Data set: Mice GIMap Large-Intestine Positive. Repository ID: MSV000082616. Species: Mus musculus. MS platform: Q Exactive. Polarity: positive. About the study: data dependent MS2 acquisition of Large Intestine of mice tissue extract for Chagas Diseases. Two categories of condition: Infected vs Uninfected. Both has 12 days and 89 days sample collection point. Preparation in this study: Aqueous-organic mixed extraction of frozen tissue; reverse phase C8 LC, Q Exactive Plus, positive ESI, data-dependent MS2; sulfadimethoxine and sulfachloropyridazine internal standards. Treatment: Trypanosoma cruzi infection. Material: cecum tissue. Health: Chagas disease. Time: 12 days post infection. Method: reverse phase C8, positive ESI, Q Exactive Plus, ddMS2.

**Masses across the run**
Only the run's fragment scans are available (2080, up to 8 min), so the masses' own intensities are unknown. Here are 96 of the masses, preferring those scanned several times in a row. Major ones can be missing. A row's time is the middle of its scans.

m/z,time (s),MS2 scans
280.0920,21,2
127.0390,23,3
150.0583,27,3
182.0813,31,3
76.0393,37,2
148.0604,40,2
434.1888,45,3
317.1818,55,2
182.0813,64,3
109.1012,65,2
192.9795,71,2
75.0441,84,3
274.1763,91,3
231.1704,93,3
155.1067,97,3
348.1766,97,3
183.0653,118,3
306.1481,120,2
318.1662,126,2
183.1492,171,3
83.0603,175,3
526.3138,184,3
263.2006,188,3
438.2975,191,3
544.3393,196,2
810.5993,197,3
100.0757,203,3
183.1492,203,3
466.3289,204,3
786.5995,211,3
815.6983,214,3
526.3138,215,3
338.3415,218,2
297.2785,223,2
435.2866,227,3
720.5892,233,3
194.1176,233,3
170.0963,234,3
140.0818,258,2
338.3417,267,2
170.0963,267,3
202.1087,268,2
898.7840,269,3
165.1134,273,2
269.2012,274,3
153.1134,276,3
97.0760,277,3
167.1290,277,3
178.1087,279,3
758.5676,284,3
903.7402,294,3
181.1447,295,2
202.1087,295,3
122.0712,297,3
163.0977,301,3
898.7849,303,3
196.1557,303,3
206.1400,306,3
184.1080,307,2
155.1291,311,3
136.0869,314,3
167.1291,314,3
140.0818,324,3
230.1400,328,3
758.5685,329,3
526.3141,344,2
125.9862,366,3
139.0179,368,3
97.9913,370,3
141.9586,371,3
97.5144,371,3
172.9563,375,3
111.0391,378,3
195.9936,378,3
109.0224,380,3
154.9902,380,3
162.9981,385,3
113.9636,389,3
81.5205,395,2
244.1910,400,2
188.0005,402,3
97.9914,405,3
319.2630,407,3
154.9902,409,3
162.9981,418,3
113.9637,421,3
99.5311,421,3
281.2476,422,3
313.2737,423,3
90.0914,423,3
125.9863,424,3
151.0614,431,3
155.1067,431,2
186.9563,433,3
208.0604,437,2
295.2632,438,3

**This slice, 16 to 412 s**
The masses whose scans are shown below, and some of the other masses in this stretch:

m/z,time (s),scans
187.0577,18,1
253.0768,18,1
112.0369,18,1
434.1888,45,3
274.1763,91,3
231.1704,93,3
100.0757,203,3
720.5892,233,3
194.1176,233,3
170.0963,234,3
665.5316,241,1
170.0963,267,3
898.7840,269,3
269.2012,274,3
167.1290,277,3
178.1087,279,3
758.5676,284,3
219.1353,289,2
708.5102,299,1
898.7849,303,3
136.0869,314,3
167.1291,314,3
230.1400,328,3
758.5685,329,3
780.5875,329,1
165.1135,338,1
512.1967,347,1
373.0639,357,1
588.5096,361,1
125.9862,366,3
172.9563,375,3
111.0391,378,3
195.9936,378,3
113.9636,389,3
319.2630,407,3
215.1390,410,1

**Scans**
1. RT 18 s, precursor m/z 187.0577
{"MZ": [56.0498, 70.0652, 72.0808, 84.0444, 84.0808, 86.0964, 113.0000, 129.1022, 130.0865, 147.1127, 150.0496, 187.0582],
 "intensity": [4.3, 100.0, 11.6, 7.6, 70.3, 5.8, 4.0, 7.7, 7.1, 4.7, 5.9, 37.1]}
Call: Low-mass fragments fit 84.0444 C4H6NO+.

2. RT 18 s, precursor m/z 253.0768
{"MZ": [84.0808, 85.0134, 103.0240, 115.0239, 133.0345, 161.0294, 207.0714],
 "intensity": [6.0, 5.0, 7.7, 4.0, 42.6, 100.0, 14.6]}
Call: Precursor loses CH2O2 to 207.0714. Low-mass fragments fit 84.0808 C5H10N+.

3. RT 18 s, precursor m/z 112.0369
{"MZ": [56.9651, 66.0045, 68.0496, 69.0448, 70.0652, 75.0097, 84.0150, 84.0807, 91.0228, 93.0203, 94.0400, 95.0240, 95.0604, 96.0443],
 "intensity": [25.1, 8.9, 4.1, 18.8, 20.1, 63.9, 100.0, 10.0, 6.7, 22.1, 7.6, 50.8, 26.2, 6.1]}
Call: Best ion formula, uncertain: C3H7NNaO2+. May be an in-source fragment.

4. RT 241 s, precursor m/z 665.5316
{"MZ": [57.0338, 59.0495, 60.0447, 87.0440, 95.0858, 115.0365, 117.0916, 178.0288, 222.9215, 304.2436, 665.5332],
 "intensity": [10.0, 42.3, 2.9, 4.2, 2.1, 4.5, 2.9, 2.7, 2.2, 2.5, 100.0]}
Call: Low-mass fragments fit 117.0916 C6H13O2+, 95.0858 C7H11+, 87.0440 C4H7O2+, 60.0447 C2H6NO+, 59.0495 C3H7O+, 57.0338 C3H5O+.

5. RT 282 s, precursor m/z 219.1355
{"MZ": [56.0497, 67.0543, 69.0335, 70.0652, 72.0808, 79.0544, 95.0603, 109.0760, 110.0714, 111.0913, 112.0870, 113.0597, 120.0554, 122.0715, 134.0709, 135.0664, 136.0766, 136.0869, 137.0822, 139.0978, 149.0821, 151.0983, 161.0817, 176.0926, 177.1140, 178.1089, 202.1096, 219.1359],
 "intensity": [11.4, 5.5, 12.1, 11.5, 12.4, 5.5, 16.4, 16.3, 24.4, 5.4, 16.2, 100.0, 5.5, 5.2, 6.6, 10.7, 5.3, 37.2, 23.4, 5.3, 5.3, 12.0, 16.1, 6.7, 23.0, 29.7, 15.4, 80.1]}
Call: Best ion formula, uncertain: C10H15N6+. Confidence 0.57.
Peak formulas, by exact mass: 56.0497 = C3H6N+ (loss of C7H9N5); 67.0543 = C5H7+ (loss of C5H8N6); 70.0652 = C4H8N+ (loss of C6H7N5); 72.0808 = C4H10N+ (loss of C6H5N5); 79.0544 = C6H7+ (loss of C4H8N6); 95.0603 = C5H7N2+ (loss of C5H8N4); 109.0760 = C6H9N2+ (loss of C4H6N4); 110.0714 = C5H8N3+ (loss of C5H7N3); 111.0913 = C6H11N2+ (loss of C4H4N4); 112.0870 = C5H10N3+ (loss of C5H5N3); 120.0554 = C6H6N3+ (loss of C4H9N3); 122.0715 = C6H8N3+ (loss of C4H7N3); 134.0709 = C7H8N3+ (loss of C3H7N3); 135.0664 = C6H7N4+ (loss of C4H8N2); 136.0869 = C7H10N3+ (loss of C3H5N3); 137.0822 = C6H9N4+ (loss of C4H6N2); 139.0978 = C6H11N4+ (loss of C4H4N2); 149.0821 = C7H9N4+ (loss of C3H6N2); 151.0983 = C7H11N4+ (loss of C3H4N2); 161.0817 = C8H9N4+ (loss of C2H6N2); 176.0926 = C8H10N5+ (loss of C2H5N); 178.1089 = C8H12N5+ (loss of C2H3N); 202.1096 = C10H12N5+ (loss of NH3); 219.1359 = precursor
Possible structures for C10H14N6 [M+H]+ (probability): 1,4,7-triazecane-1,4,7-tricarbonitrile, N#CN1CCCN(C#N)CCN(C#N)CC1, p=0.19; not listed, p=0.81

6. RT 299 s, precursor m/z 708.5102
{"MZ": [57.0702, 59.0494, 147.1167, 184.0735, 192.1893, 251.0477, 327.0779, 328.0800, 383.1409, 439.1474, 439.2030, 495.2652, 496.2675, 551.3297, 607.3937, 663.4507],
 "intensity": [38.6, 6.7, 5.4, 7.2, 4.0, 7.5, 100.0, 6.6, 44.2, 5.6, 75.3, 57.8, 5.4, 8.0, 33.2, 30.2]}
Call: Low-mass fragments fit 147.1167 C11H15+, 59.0494 C3H7O+, 57.0702 C4H9+.

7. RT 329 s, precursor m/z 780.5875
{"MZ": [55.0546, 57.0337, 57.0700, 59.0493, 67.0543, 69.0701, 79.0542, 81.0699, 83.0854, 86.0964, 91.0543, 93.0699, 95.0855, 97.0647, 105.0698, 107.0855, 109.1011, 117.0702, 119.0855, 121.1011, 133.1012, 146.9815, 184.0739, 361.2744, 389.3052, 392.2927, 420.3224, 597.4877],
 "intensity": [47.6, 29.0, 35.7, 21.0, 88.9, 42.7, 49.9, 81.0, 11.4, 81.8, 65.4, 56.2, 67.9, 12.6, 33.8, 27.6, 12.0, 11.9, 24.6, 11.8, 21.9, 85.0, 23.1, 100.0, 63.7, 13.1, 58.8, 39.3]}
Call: Low-mass fragments fit 133.1012 C10H13+, 121.1011 C9H13+, 119.0855 C9H11+, 117.0702 C9H9+, 109.1011 C8H13+, 107.0855 C8H11+, 105.0698 C8H9+, 97.0647 C6H9O+, 95.0855 C7H11+, 93.0699 C7H9+, 91.0543 C7H7+, 86.0964 C5H12N+, 83.0854 C6H11+, 81.0699 C6H9+, 79.0542 C6H7+, 69.0701 C5H9+, 67.0543 C5H7+, 59.0493 C3H7O+, 57.0700 C4H9+, 57.0337 C3H5O+, 55.0546 C4H7+.

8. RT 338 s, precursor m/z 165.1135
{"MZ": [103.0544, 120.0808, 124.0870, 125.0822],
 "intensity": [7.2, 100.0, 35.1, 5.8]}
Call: Composition C8H13N4+; not identified further.

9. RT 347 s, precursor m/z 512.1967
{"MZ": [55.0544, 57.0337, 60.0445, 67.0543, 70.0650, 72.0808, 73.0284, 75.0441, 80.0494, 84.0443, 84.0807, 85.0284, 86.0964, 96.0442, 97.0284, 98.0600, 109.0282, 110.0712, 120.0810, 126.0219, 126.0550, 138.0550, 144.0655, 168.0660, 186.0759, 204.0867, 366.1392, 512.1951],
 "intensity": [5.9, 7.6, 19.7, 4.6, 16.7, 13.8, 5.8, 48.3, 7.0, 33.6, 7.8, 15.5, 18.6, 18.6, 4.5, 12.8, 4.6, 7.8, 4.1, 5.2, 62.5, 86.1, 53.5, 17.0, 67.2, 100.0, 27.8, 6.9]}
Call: Likely formula C20H35NO15 ([M+H-H2O]+, ion C20H34NO14+). Confidence 0.95.
Peak formulas, by exact mass: 55.0544 = C4H7+; 57.0337 = C3H5O+; 60.0445 = C2H6NO+; 67.0543 = C5H7+; 70.0650 = C4H8N+; 72.0808 = C4H10N+; 73.0284 = C3H5O2+; 75.0441 = C3H7O2+; 80.0494 = C5H6N+; 84.0443 = C4H6NO+; 84.0807 = C5H10N+; 85.0284 = C4H5O2+; 86.0964 = C5H12N+; 96.0442 = C5H6NO+; 97.0284 = C5H5O2+; 98.0600 = C5H8NO+; 109.0282 = C6H5O2+; 120.0810 = C8H10N+; 126.0550 = C6H8NO2+; 138.0550 = C7H8NO2+; 144.0655 = C6H10NO3+; 168.0660 = C8H10NO3+; 186.0759 = C8H12NO4+; 204.0867 = C8H14NO5+; 366.1392 = C14H24NO10+ (loss of C6H10O4); 512.1951 = precursor
Possible structures for C20H35NO15 [M+H-H2O]+ (probability): Glycan Le-X Trisaccharide, CC(=O)NC1C(O)OC(CO)C(OC2OC(CO)C(O)C(O)C2O)C1OC1OC(C)C(O)C(O)C1O, p=0.12; globo-H, CC(=O)NC1C(O)OC(CO)C(O)C1OC1OC(CO)C(O)C(O)C1OC1OC(C)C(O)C(O)C1O, p=0.06; Glycan Le-A Trisaccharide, CC(=O)NC1C(O)OC(CO)C(OC2OC(C)C(O)C(O)C2O)C1OC1OC(CO)C(O)C(O)C1O, p=0.03; Glycan A-Trisaccharide, CC(=O)NC1C(OC2C(O)C(CO)OC(O)C2OC2OC(C)C(O)C(O)C2O)OC(CO)C(O)C1O, p=0.03; not listed, p=0.76

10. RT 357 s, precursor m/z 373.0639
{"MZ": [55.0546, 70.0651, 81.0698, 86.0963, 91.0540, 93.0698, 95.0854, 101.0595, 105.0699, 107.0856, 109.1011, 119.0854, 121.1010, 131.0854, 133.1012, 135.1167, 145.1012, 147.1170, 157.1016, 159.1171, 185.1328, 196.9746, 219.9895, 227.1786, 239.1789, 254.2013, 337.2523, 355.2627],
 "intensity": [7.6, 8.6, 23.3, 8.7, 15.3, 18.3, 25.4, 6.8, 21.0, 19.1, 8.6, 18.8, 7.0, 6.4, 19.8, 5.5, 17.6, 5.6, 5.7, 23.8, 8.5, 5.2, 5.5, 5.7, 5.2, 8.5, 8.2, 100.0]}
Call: Low-mass fragments fit 159.1171 C12H15+, 157.1016 C12H13+, 147.1170 C11H15+, 145.1012 C11H13+, 135.1167 C10H15+, 133.1012 C10H13+, 131.0854 C10H11+, 121.1010 C9H13+, 119.0854 C9H11+, 109.1011 C8H13+, 107.0856 C8H11+, 105.0699 C8H9+, 101.0595 C5H9O2+, 95.0854 C7H11+, 93.0698 C7H9+, 91.0540 C7H7+, 86.0963 C5H12N+, 81.0698 C6H9+, 70.0651 C4H8N+, 55.0546 C4H7+.

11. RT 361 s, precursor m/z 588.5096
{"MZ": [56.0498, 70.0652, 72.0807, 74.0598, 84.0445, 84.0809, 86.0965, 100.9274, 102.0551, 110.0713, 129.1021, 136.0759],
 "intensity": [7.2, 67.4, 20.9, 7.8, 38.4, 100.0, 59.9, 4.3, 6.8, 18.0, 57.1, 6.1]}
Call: Tentative formulas, best first: C36H66N3O3+, score 0.54. Top candidate: [M+H]+ of C36H65N3O3. Assuming C36H66N3O3+: peaks explained: 136.0759 C8H10NO+, 129.1021 C6H13N2O+, 110.0713 C5H8N3+, 102.0551 C4H8NO2+, 86.0965 C5H12N+, 84.0809 C5H10N+, 84.0445 C4H6NO+, 74.0598 C3H8NO+, 72.0807 C4H10N+, 70.0652 C4H8N+, 56.0498 C3H6N+.

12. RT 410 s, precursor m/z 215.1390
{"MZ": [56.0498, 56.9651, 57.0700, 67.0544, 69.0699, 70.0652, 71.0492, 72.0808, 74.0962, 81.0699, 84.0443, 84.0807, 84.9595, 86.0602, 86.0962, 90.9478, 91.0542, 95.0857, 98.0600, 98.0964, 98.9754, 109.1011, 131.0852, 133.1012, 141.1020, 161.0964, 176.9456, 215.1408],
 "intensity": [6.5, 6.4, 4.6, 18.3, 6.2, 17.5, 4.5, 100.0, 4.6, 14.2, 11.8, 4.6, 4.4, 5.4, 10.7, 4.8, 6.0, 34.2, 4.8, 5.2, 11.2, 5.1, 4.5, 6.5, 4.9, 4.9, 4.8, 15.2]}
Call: Likely formula C10H18N2O3 ([M+H]+, ion C10H19N2O3+). Confidence 0.82.
Peak formulas, by exact mass: 56.0498 = C3H6N+ (loss of C7H13NO3); 57.0700 = C4H9+ (loss of C6H10N2O3); 67.0544 = C5H7+ (loss of C5H12N2O3); 69.0699 = C5H9+ (loss of C5H10N2O3); 70.0652 = C4H8N+ (loss of C6H11NO3); 71.0492 = C4H7O+ (loss of C6H12N2O2); 72.0808 = C4H10N+ (loss of C6H9NO3); 74.0962 = C4H12N+ (loss of C6H7NO3); 81.0699 = C6H9+ (loss of C4H10N2O3); 84.0443 = C4H6NO+ (loss of C6H13NO2); 84.0807 = C5H10N+ (loss of C5H9NO3); 86.0602 = C4H8NO+ (loss of C6H11NO2); 86.0962 = C5H12N+ (loss of C5H7NO3); 91.0542 = C7H7+; 95.0857 = C7H11+ (loss of C3H8N2O3); 98.0600 = C5H8NO+ (loss of C5H11NO2); 98.0964 = C6H12N+ (loss of C4H7NO3); 109.1011 = C8H13+ (loss of C2H6N2O3); 141.1020 = C7H13N2O+ (loss of C3H6O2); 215.1408 = precursor

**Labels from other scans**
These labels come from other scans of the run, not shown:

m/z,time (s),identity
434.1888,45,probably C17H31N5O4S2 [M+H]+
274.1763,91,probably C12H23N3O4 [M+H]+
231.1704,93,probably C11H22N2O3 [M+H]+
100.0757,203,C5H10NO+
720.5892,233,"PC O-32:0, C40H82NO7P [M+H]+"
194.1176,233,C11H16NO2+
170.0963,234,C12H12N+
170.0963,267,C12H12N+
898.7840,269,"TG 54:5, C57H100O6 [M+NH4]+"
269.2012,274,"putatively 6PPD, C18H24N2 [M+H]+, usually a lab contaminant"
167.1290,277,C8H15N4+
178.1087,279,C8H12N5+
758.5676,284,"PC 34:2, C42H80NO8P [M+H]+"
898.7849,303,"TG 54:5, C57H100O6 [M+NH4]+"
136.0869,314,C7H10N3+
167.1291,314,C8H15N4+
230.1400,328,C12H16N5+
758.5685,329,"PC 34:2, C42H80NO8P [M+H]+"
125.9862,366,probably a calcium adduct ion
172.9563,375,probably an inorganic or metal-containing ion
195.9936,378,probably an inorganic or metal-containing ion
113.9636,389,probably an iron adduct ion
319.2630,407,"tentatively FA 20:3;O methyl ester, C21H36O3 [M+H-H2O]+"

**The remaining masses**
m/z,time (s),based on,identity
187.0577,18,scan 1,not assigned
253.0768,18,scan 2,not assigned
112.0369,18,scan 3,tentatively C3H7NNaO2+
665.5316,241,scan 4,not assigned
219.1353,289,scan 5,tentatively C10H15N6+
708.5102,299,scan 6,not assigned
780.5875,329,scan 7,not assigned
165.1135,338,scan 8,probably C8H13N4+
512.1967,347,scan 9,probably C20H35NO15 [M+H-H2O]+
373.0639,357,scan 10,not assigned
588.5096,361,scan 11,not assigned
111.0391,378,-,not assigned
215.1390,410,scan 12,probably C10H18N2O3 [M+H]+